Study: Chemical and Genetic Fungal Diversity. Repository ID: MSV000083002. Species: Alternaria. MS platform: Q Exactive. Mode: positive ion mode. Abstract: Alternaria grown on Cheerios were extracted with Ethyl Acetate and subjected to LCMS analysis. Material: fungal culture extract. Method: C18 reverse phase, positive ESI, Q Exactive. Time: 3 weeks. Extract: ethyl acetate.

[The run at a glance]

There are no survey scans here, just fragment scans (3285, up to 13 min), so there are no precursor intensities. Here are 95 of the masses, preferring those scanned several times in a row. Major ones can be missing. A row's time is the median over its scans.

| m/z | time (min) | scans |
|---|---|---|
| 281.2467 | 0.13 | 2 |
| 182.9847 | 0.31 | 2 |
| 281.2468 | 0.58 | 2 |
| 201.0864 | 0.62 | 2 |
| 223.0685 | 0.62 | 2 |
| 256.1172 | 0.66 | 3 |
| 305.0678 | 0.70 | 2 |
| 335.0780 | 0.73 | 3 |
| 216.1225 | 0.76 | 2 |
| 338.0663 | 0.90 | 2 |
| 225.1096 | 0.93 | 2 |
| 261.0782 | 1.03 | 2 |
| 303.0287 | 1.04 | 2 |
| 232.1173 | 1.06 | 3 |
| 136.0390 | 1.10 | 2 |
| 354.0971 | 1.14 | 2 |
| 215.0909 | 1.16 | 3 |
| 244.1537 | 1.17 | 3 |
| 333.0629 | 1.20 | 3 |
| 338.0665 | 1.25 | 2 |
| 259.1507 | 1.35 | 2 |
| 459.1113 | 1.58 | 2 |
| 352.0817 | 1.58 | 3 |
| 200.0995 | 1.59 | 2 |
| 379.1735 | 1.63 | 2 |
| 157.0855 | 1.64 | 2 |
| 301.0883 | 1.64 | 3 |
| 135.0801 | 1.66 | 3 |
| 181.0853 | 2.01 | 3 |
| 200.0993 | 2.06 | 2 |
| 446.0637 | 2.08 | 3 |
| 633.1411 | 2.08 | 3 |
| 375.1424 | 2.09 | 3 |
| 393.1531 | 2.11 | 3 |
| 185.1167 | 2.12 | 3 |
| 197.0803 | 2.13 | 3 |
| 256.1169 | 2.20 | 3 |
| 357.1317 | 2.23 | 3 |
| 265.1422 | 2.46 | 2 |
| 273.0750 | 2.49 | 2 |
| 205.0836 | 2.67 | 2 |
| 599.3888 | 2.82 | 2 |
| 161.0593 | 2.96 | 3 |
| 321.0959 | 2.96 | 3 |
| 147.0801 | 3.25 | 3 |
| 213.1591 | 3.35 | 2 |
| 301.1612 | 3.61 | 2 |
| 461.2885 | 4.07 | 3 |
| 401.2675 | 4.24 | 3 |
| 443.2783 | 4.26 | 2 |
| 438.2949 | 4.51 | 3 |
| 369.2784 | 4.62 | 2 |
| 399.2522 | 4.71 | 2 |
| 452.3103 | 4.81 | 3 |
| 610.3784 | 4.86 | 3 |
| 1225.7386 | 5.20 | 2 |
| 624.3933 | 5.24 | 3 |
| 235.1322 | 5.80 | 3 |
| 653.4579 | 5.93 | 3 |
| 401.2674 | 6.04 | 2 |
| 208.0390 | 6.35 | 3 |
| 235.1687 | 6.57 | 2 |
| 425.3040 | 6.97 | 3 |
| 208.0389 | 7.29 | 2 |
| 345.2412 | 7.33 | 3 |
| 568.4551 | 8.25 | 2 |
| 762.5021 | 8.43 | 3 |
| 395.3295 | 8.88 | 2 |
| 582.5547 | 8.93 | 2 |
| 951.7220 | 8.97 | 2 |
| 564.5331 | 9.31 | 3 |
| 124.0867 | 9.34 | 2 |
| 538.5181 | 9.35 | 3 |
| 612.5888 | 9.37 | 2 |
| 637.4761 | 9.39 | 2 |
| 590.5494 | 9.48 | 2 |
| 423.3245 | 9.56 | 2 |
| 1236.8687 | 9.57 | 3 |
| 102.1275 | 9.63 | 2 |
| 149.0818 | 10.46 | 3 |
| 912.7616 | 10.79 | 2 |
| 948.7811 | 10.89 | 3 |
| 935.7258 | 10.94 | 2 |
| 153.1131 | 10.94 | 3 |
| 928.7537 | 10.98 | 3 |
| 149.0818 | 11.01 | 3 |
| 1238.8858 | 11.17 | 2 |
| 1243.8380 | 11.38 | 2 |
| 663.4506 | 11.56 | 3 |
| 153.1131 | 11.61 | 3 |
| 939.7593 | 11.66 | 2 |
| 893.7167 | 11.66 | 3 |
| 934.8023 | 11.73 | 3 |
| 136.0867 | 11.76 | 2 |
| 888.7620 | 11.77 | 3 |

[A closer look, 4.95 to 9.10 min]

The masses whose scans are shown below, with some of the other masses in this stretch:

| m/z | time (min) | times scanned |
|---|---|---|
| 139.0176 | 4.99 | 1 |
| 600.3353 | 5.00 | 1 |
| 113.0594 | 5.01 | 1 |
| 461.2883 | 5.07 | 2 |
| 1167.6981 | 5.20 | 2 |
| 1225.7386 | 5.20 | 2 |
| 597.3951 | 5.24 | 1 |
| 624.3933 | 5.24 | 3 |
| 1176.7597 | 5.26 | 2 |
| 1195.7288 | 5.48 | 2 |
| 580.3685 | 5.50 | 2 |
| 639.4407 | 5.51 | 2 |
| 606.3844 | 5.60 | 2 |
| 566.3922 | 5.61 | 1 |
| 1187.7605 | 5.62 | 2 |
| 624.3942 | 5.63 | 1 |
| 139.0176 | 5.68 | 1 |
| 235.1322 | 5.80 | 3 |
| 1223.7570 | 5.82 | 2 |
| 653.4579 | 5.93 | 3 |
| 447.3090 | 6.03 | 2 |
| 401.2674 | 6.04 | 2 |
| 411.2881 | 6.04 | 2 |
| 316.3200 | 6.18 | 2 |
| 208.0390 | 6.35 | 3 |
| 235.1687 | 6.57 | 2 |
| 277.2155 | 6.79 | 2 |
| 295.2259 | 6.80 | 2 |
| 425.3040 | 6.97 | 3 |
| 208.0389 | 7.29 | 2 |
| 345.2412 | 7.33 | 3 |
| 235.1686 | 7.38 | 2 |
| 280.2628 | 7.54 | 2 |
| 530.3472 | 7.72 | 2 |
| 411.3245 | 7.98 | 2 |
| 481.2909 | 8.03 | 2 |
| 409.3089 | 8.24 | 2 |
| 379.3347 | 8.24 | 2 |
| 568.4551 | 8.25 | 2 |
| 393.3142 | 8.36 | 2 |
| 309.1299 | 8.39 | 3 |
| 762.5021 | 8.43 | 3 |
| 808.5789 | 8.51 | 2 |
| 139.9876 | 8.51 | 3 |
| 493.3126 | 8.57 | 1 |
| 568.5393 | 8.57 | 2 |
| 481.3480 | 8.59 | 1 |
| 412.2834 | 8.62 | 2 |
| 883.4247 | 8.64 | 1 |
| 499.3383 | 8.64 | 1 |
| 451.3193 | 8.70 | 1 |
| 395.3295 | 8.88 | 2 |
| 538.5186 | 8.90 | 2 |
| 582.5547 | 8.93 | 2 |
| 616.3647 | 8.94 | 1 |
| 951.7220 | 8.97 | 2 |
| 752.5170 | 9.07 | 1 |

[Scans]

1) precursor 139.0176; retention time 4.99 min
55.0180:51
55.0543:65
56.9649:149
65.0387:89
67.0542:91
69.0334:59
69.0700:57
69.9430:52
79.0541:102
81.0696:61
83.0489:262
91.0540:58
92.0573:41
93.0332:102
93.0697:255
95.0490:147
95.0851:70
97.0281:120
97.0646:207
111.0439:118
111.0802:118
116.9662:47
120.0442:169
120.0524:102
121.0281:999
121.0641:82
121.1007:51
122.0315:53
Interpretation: Probably not a sample metabolite as such: calcium adduct ion, CaC4H7N2O+. A better scan would help confirm this.

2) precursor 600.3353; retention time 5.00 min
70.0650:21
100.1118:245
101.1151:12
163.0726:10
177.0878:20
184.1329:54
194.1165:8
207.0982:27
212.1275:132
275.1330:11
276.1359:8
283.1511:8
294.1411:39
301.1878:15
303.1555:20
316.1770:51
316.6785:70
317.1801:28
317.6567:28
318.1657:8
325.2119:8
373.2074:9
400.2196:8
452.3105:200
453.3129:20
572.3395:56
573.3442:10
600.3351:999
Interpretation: Tentatively destruxin A, C=CCC1OC(=O)CCNC(=O)C(C)N(C)C(=O)C(C(C)C)N(C)C(=O)C(C(C)CC)NC(=O)C2CCCN2C1=O or a related isomer (C29H47N5O7, [M+Na]+).
Peaks: 70.0650 C4H8N+ | 100.1118 C6H14N+ | 163.0726 C8H12NaO2+ | 177.0878 C9H14NaO2+ | 184.1329 C10H18NO2+ | 207.0982 C10H16NaO3+ | 212.1275 C11H18NO3+ | 294.1411 C12H21N3NaO4+ | 301.1878 C16H26N2NaO2+ | 303.1555 C16H24NaO4+ | 452.3105 C24H42N3O5+ | 572.3395 C28H47N5NaO6+ | 600.3351 C29H47N5NaO7+ (precursor)

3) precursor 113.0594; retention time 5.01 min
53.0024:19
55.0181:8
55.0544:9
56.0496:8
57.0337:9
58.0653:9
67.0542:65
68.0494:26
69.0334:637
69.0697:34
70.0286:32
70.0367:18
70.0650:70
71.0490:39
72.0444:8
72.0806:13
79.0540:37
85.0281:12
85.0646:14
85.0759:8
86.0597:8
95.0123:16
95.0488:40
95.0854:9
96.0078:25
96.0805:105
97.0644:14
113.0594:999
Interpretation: Mass differences fit CH2O2 to 67.0542. By mass alone: 95.0488 C6H7O+, 79.0540 C6H7+, 71.0490 C4H7O+, 70.0286 C3H4NO+, 69.0697 C5H9+, 69.0334 C4H5O+, 67.0542 C5H7+.

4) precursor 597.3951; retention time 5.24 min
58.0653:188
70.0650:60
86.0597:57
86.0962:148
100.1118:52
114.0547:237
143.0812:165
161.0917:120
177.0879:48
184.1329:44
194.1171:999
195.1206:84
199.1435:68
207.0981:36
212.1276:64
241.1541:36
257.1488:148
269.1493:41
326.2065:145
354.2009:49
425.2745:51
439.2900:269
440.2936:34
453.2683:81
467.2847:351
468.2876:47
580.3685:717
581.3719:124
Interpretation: Likely destruxin B2, CC(C)CC1OC(=O)CCNC(=O)C(C)N(C)C(=O)C(C(C)C)N(C)C(=O)C(C(C)C)NC(=O)C2CCCN2C1=O or a close isomer (C29H49N5O7, [M+NH4]+). Likely class: Peptidomimetics.
Peaks: 58.0653 C3H8N+ | 70.0650 C4H8N+ | 86.0597 C4H8NO+ | 86.0962 C5H12N+ | 100.1118 C6H14N+ | 114.0547 C5H8NO2+ | 143.0812 C6H11N2O2+ | 161.0917 C6H13N2O3+ | 177.0879 C7H9N6+ | 184.1329 C10H18NO2+ | 194.1171 C11H16NO2+ | 199.1435 C10H19N2O2+ | 212.1276 C11H18NO3+ | 257.1488 C12H21N2O4+ | 326.2065 C16H28N3O4+ | 354.2009 C17H28N3O5+ | 425.2745 C21H37N4O5+ | 439.2900 C22H39N4O5+ | 453.2683 C22H37N4O6+ | 467.2847 C23H39N4O6+ | 580.3685 C29H50N5O7+

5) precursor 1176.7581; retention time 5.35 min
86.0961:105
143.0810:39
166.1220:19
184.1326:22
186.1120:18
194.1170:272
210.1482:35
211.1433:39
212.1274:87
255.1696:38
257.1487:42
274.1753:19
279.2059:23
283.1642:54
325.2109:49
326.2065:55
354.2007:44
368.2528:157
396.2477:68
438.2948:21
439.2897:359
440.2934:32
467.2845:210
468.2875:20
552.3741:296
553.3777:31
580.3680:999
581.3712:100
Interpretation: Comes out with scan 4, and together they fit one molecule, C29H49N5O7, as [M+NH4]+ there and [2M+NH4]+ here. That would make the ion C58H102N11O14+.

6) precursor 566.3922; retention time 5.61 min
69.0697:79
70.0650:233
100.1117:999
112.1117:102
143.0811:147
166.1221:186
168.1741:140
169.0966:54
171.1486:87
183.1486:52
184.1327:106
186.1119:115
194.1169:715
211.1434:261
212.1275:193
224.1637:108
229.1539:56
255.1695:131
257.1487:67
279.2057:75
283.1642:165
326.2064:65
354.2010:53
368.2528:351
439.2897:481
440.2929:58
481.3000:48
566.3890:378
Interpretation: By mass alone: 171.1486 C9H19N2O+, 169.0966 C8H13N2O2+, 168.1741 C11H22N+, 166.1221 C10H16NO+, 143.0811 C6H11N2O2+, 112.1117 C7H14N+, 100.1117 C6H14N+, 70.0650 C4H8N+, 69.0697 C5H9+.

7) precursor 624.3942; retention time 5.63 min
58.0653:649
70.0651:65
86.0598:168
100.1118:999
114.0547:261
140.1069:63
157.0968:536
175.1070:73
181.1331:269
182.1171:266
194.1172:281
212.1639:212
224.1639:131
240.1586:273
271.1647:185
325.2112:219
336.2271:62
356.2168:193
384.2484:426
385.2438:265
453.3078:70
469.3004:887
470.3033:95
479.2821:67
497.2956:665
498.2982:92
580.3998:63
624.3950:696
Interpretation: Tentatively CCC(C)C1NC(=O)C2CCCN2C(=O)C(CC(C)(C)O)OC(=O)CCNC(=O)C(C)N(C)C(=O)C(C(C)CC)N(C)C1=O or a related isomer (C31H53N5O8, [M+H]+). Likely class: Peptidomimetics.
Peaks: 58.0653 C3H8N+ | 70.0651 C4H8N+ | 86.0598 C4H8NO+ | 100.1118 C6H14N+ | 114.0547 C5H8NO2+ | 140.1069 C8H14NO+ | 157.0968 C7H13N2O2+ | 175.1070 C7H15N2O3+ | 181.1331 C10H17N2O+ | 182.1171 C10H16NO2+ | 194.1172 C11H16NO2+ | 212.1639 C12H22NO2+ | 224.1639 C13H22NO2+ | 240.1586 C13H22NO3+ | 271.1647 C13H23N2O4+ | 325.2112 C17H29N2O4+ | 336.2271 C18H30N3O3+ | 356.2168 C17H30N3O5+ | 384.2484 C19H34N3O5+ | 385.2438 C18H33N4O5+ | 469.3004 C23H41N4O6+ | 497.2956 C24H41N4O7+ | 624.3950 C31H54N5O8+ (precursor)

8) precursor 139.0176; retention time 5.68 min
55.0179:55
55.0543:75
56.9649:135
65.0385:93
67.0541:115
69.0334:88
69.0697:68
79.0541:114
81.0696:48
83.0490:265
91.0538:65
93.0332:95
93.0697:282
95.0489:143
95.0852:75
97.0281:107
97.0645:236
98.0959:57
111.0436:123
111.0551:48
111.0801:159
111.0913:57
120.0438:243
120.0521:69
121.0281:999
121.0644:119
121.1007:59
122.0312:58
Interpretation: Probably not a sample metabolite as such: calcium adduct ion, CaC4H7N2O+. A better scan would help confirm this.

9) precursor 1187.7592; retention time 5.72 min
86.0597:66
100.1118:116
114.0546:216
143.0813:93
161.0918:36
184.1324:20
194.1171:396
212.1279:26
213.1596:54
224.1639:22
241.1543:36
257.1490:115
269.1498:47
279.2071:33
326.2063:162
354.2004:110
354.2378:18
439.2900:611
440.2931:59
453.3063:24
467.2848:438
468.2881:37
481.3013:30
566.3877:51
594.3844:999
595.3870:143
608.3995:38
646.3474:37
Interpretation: Ion formula probably C60H103N10O14+. A better scan would help confirm this.
Peaks: 86.0597 C4H8NO+ | 100.1118 C6H14N+ | 114.0546 C5H8NO2+ | 143.0813 C6H11N2O2+ | 194.1171 C11H16NO2+ | 213.1596 C11H21N2O2+ | 257.1490 C12H21N2O4+ | 326.2063 C16H28N3O4+

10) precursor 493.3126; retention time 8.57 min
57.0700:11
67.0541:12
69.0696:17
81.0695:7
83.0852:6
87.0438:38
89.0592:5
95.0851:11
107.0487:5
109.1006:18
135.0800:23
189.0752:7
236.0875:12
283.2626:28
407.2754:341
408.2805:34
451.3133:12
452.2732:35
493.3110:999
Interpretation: By mass alone: 135.0800 C9H11O+, 109.1006 C8H13+, 87.0438 C4H7O2+, 69.0696 C5H9+.

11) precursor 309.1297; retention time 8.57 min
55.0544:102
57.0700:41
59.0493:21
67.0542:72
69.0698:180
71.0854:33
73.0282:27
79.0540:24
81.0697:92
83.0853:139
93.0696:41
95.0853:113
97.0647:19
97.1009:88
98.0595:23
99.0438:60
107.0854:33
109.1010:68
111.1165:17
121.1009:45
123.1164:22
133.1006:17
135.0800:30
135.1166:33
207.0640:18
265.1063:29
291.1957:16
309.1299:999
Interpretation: Likely formula C14H22O6 ([M+Na]+, ion C14H22NaO6+).
Peaks: 55.0544 C4H7+ | 57.0700 C4H9+ | 59.0493 C3H7O+ | 67.0542 C5H7+ | 69.0698 C5H9+ | 71.0854 C5H11+ | 73.0282 C3H5O2+ | 79.0540 C6H7+ | 81.0697 C6H9+ | 83.0853 C6H11+ | 93.0696 C7H9+ | 95.0853 C7H11+ | 97.0647 C6H9O+ | 97.1009 C7H13+ | 99.0438 C5H7O2+ | 107.0854 C8H11+ | 109.1010 C8H13+ | 111.1165 C8H15+ | 121.1009 C9H13+ | 123.1164 C9H15+ | 133.1006 C10H13+ | 135.0800 C9H11O+ | 135.1166 C10H15+ | 207.0640 C11H11O4+ | 309.1299 C14H22NaO6+ (precursor)

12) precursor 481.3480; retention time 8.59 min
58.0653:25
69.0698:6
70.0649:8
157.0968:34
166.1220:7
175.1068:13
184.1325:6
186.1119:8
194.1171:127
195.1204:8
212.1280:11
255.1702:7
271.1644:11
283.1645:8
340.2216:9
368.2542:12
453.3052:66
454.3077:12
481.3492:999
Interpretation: Ion formula C26H50NaO6+; adduct and structure open. Another ion of the same compound would help confirm this.

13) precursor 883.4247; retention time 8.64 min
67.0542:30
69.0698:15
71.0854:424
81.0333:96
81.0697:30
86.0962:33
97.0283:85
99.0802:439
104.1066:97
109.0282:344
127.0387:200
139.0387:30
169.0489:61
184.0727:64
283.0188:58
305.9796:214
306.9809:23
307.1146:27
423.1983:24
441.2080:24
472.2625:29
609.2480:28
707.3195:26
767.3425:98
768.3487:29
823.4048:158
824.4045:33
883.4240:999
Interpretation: Ion formula probably C42H68NaO18+.
Peaks: 67.0542 C5H7+ | 71.0854 C5H11+ | 81.0333 C5H5O+ | 81.0697 C6H9+ | 97.0283 C5H5O2+ | 99.0802 C6H11O+ | 109.0282 C6H5O2+ | 127.0387 C6H7O3+ | 139.0387 C7H7O3+ | 169.0489 C8H9O4+ | 307.1146 C14H20NaO6+ | 423.1983 C20H32NaO8+ | 441.2080 C20H34NaO9+ | 609.2480 C28H42NaO13+ | 767.3425 C36H56NaO16+ | 823.4048 C40H64NaO16+ | 883.4240 C42H68NaO18+ (precursor)

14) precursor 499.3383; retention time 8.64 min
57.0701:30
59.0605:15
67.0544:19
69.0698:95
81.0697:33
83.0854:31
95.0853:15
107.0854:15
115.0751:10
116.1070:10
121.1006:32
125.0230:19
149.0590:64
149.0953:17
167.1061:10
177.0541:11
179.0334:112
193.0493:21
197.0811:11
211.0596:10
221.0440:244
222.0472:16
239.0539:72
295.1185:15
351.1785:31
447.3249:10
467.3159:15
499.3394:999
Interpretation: Ion formula probably C29H48NaO5+. A better scan would help confirm this.
Peaks: 57.0701 C4H9+ | 67.0544 C5H7+ | 69.0698 C5H9+ | 81.0697 C6H9+ | 83.0854 C6H11+ | 95.0853 C7H11+ | 107.0854 C8H11+ | 115.0751 C6H11O2+ | 121.1006 C9H13+ | 125.0230 C6H5O3+ | 149.0590 C9H9O2+ | 149.0953 C10H13O+ | 177.0541 C10H9O3+ | 179.0334 C9H7O4+ | 193.0493 C10H9O4+ | 197.0811 C10H13O4+ | 499.3394 C29H48NaO5+ (precursor)

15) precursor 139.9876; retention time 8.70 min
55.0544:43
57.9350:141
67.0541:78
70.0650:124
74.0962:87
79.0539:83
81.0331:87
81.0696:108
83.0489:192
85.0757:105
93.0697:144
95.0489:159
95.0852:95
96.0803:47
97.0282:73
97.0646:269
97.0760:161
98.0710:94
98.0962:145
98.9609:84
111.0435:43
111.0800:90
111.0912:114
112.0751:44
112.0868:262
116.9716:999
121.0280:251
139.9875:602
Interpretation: No confident match or formula.

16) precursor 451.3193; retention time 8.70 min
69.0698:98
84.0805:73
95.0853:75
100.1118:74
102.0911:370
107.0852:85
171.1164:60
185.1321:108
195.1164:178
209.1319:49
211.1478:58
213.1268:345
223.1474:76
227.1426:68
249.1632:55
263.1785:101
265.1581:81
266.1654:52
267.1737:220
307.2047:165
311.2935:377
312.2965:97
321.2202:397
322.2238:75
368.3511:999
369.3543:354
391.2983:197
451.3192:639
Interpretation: Ion formula probably C30H43O3+.

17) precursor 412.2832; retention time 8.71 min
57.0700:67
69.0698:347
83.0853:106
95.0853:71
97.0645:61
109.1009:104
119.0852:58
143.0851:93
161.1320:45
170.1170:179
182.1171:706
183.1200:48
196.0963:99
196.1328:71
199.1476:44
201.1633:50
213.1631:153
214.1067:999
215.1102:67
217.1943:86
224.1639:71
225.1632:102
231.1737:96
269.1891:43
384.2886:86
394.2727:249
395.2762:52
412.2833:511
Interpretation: Ion formula C26H38NO3+; adduct and structure open.
Peaks: 57.0700 C4H9+ | 69.0698 C5H9+ | 83.0853 C6H11+ | 95.0853 C7H11+ | 97.0645 C6H9O+ | 109.1009 C8H13+ | 119.0852 C9H11+ | 143.0851 C11H11+ | 161.1320 C12H17+ | 170.1170 C9H16NO2+ | 182.1171 C10H16NO2+ | 196.0963 C10H14NO3+ | 196.1328 C11H18NO2+ | 199.1476 C15H19+ | 201.1633 C15H21+ | 213.1631 C16H21+ | 217.1943 C16H25+ | 224.1639 C13H22NO2+ | 225.1632 C17H21+ | 231.1737 C16H23O+ | 269.1891 C19H25O+ | 384.2886 C25H38NO2+ | 394.2727 C26H36NO2+ | 412.2833 C26H38NO3+ (precursor)

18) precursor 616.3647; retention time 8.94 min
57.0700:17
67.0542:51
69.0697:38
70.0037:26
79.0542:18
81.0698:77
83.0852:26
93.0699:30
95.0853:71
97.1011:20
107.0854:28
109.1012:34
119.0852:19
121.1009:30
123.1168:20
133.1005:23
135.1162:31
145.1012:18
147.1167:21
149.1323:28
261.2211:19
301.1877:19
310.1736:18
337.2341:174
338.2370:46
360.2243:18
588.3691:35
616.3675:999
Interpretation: Ion formula probably C30H51N5NaO7+. Another ion of the same compound would help confirm this.
Peaks: 57.0700 C4H9+ | 67.0542 C5H7+ | 69.0697 C5H9+ | 79.0542 C6H7+ | 81.0698 C6H9+ | 83.0852 C6H11+ | 93.0699 C7H9+ | 95.0853 C7H11+ | 97.1011 C7H13+ | 107.0854 C8H11+ | 109.1012 C8H13+ | 119.0852 C9H11+ | 121.1009 C9H13+ | 123.1168 C9H15+ | 133.1005 C10H13+ | 135.1162 C10H15+ | 145.1012 C11H13+ | 147.1167 C11H15+ | 149.1323 C11H17+ | 261.2211 C18H29O+ | 301.1877 C16H26N2NaO2+ | 310.1736 C13H25N3NaO4+ | 337.2341 C18H34NaO4+ | 616.3675 C30H51N5NaO7+ (precursor)

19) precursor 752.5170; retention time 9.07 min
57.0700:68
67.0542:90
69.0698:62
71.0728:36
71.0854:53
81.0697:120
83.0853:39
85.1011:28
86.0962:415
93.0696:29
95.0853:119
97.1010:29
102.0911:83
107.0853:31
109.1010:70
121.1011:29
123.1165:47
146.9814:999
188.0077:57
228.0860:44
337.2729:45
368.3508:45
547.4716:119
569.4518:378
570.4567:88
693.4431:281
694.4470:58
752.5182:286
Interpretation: Likely formula C40H76NO8P ([M+Na]+, ion C40H76NNaO8P+). Likely class: Glycerophospholipids.
Peaks: 57.0700 C4H9+ | 67.0542 C5H7+ | 69.0698 C5H9+ | 71.0854 C5H11+ | 81.0697 C6H9+ | 86.0962 C5H12N+ | 95.0853 C7H11+ | 102.0911 C5H12NO+ | 109.1010 C8H13+ | 123.1165 C9H15+ | 146.9814 C2H5NaO4P+ | 188.0077 C4H8NNaO4P+ | 228.0860 C10H14NO5+ | 337.2729 C21H37O3+ | 368.3508 C23H46NO2+ | 547.4716 C35H63O4+ | 693.4431 C37H67NaO8P+ | 752.5182 C40H76NNaO8P+ (precursor)

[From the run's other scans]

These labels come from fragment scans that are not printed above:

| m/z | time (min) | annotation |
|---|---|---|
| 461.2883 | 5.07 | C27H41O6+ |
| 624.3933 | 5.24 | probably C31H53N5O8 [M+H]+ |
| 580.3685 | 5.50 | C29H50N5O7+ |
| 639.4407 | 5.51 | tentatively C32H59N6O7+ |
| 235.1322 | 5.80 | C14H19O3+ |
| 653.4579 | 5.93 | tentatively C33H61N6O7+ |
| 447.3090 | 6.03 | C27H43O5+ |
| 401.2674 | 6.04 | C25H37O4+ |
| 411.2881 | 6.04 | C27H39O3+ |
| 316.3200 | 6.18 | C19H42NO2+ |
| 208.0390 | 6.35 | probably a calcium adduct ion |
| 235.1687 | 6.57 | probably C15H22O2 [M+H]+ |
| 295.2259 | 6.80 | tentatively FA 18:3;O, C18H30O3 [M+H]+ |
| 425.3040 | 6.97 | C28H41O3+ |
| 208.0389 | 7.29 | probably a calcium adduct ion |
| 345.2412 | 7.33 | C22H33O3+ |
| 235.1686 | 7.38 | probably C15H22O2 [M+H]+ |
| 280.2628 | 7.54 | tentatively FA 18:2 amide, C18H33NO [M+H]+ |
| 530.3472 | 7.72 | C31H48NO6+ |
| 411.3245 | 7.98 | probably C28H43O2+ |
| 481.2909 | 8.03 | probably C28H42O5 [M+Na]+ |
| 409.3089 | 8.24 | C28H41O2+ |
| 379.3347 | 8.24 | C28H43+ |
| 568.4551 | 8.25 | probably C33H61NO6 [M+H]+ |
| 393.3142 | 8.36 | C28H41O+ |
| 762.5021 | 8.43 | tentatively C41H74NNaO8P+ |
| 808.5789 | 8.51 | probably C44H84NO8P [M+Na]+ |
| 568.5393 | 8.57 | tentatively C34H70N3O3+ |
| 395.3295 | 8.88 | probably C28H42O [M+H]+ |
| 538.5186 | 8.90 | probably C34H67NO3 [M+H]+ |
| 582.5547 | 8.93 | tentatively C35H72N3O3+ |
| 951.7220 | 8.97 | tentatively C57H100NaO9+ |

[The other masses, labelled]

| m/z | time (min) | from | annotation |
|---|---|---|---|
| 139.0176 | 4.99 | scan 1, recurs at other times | probably a calcium adduct ion (perhaps background, or a peak's tail) |
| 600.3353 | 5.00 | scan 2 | tentatively destruxin A or an isomer, C29H47N5O7 [M+Na]+ |
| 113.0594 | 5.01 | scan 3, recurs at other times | no label (perhaps background, or a peak's tail) |
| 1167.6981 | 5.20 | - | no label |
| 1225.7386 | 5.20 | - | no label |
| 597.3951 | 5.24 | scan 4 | likely destruxin B2 or an isomer, C29H49N5O7 [M+NH4]+ |
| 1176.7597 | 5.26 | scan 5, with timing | probably [2M+NH4]+ of the molecule that gives 597.3951 (likely destruxin B2 or an isomer) |
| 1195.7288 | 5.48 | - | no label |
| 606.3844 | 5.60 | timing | probably [M+H-H2O]+ of the molecule that gives 624.3942 (C31H53N5O8) |
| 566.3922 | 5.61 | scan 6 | no label |
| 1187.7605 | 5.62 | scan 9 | tentatively C60H103N10O14+ |
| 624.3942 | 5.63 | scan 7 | tentatively CCC(C)C1NC(=O)C2CCCN2C(=O)C(CC(C)(C)O)OC(=O)CCNC(=O)C(C)N(C)C(=O)C(C(C)CC)N(C)C1=O or an isomer, C31H53N5O8 [M+H]+ |
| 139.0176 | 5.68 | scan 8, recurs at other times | probably a calcium adduct ion (perhaps background, or a peak's tail) |
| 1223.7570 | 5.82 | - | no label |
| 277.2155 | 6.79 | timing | probably [M+H-H2O]+ of the molecule that gives 295.2259 (tentatively FA 18:3;O) |
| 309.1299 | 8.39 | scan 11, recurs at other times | probably C14H22O6 [M+Na]+ (perhaps background, or a peak's tail) |
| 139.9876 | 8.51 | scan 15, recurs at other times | no label (perhaps background, or a peak's tail) |
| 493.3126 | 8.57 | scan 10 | no label |
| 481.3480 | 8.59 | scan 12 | probably C26H50NaO6+ |
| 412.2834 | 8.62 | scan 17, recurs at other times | C26H38NO3+ (perhaps background, or a peak's tail) |
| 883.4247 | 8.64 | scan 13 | tentatively C42H68NaO18+ |
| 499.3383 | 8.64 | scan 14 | tentatively C29H48NaO5+ |
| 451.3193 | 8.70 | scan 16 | tentatively C30H43O3+ |
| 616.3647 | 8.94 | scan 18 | tentatively C30H51N5NaO7+ |
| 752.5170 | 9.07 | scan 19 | probably C40H76NO8P [M+Na]+ |

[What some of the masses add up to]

- At 5.24 min, 2 masses probably come from one molecule, likely destruxin B2 or an isomer (C29H49N5O7): 597.3951 [M+NH4]+ and 1176.7597 [2M+NH4]+.
- At 5.63 min, 2 masses probably come from one molecule, tentatively CCC(C)C1NC(=O)C2CCCN2C(=O)C(CC(C)(C)O)OC(=O)CCNC(=O)C(C)N(C)C(=O)C(C(C)CC)N(C)C1=O or an isomer (C31H53N5O8): 624.3942 [M+H]+ and 606.3844 [M+H-H2O]+.
- At 6.80 min, 2 masses probably come from one molecule, tentatively FA 18:3;O (C18H30O3): 295.2259 [M+H]+ and 277.2155 [M+H-H2O]+.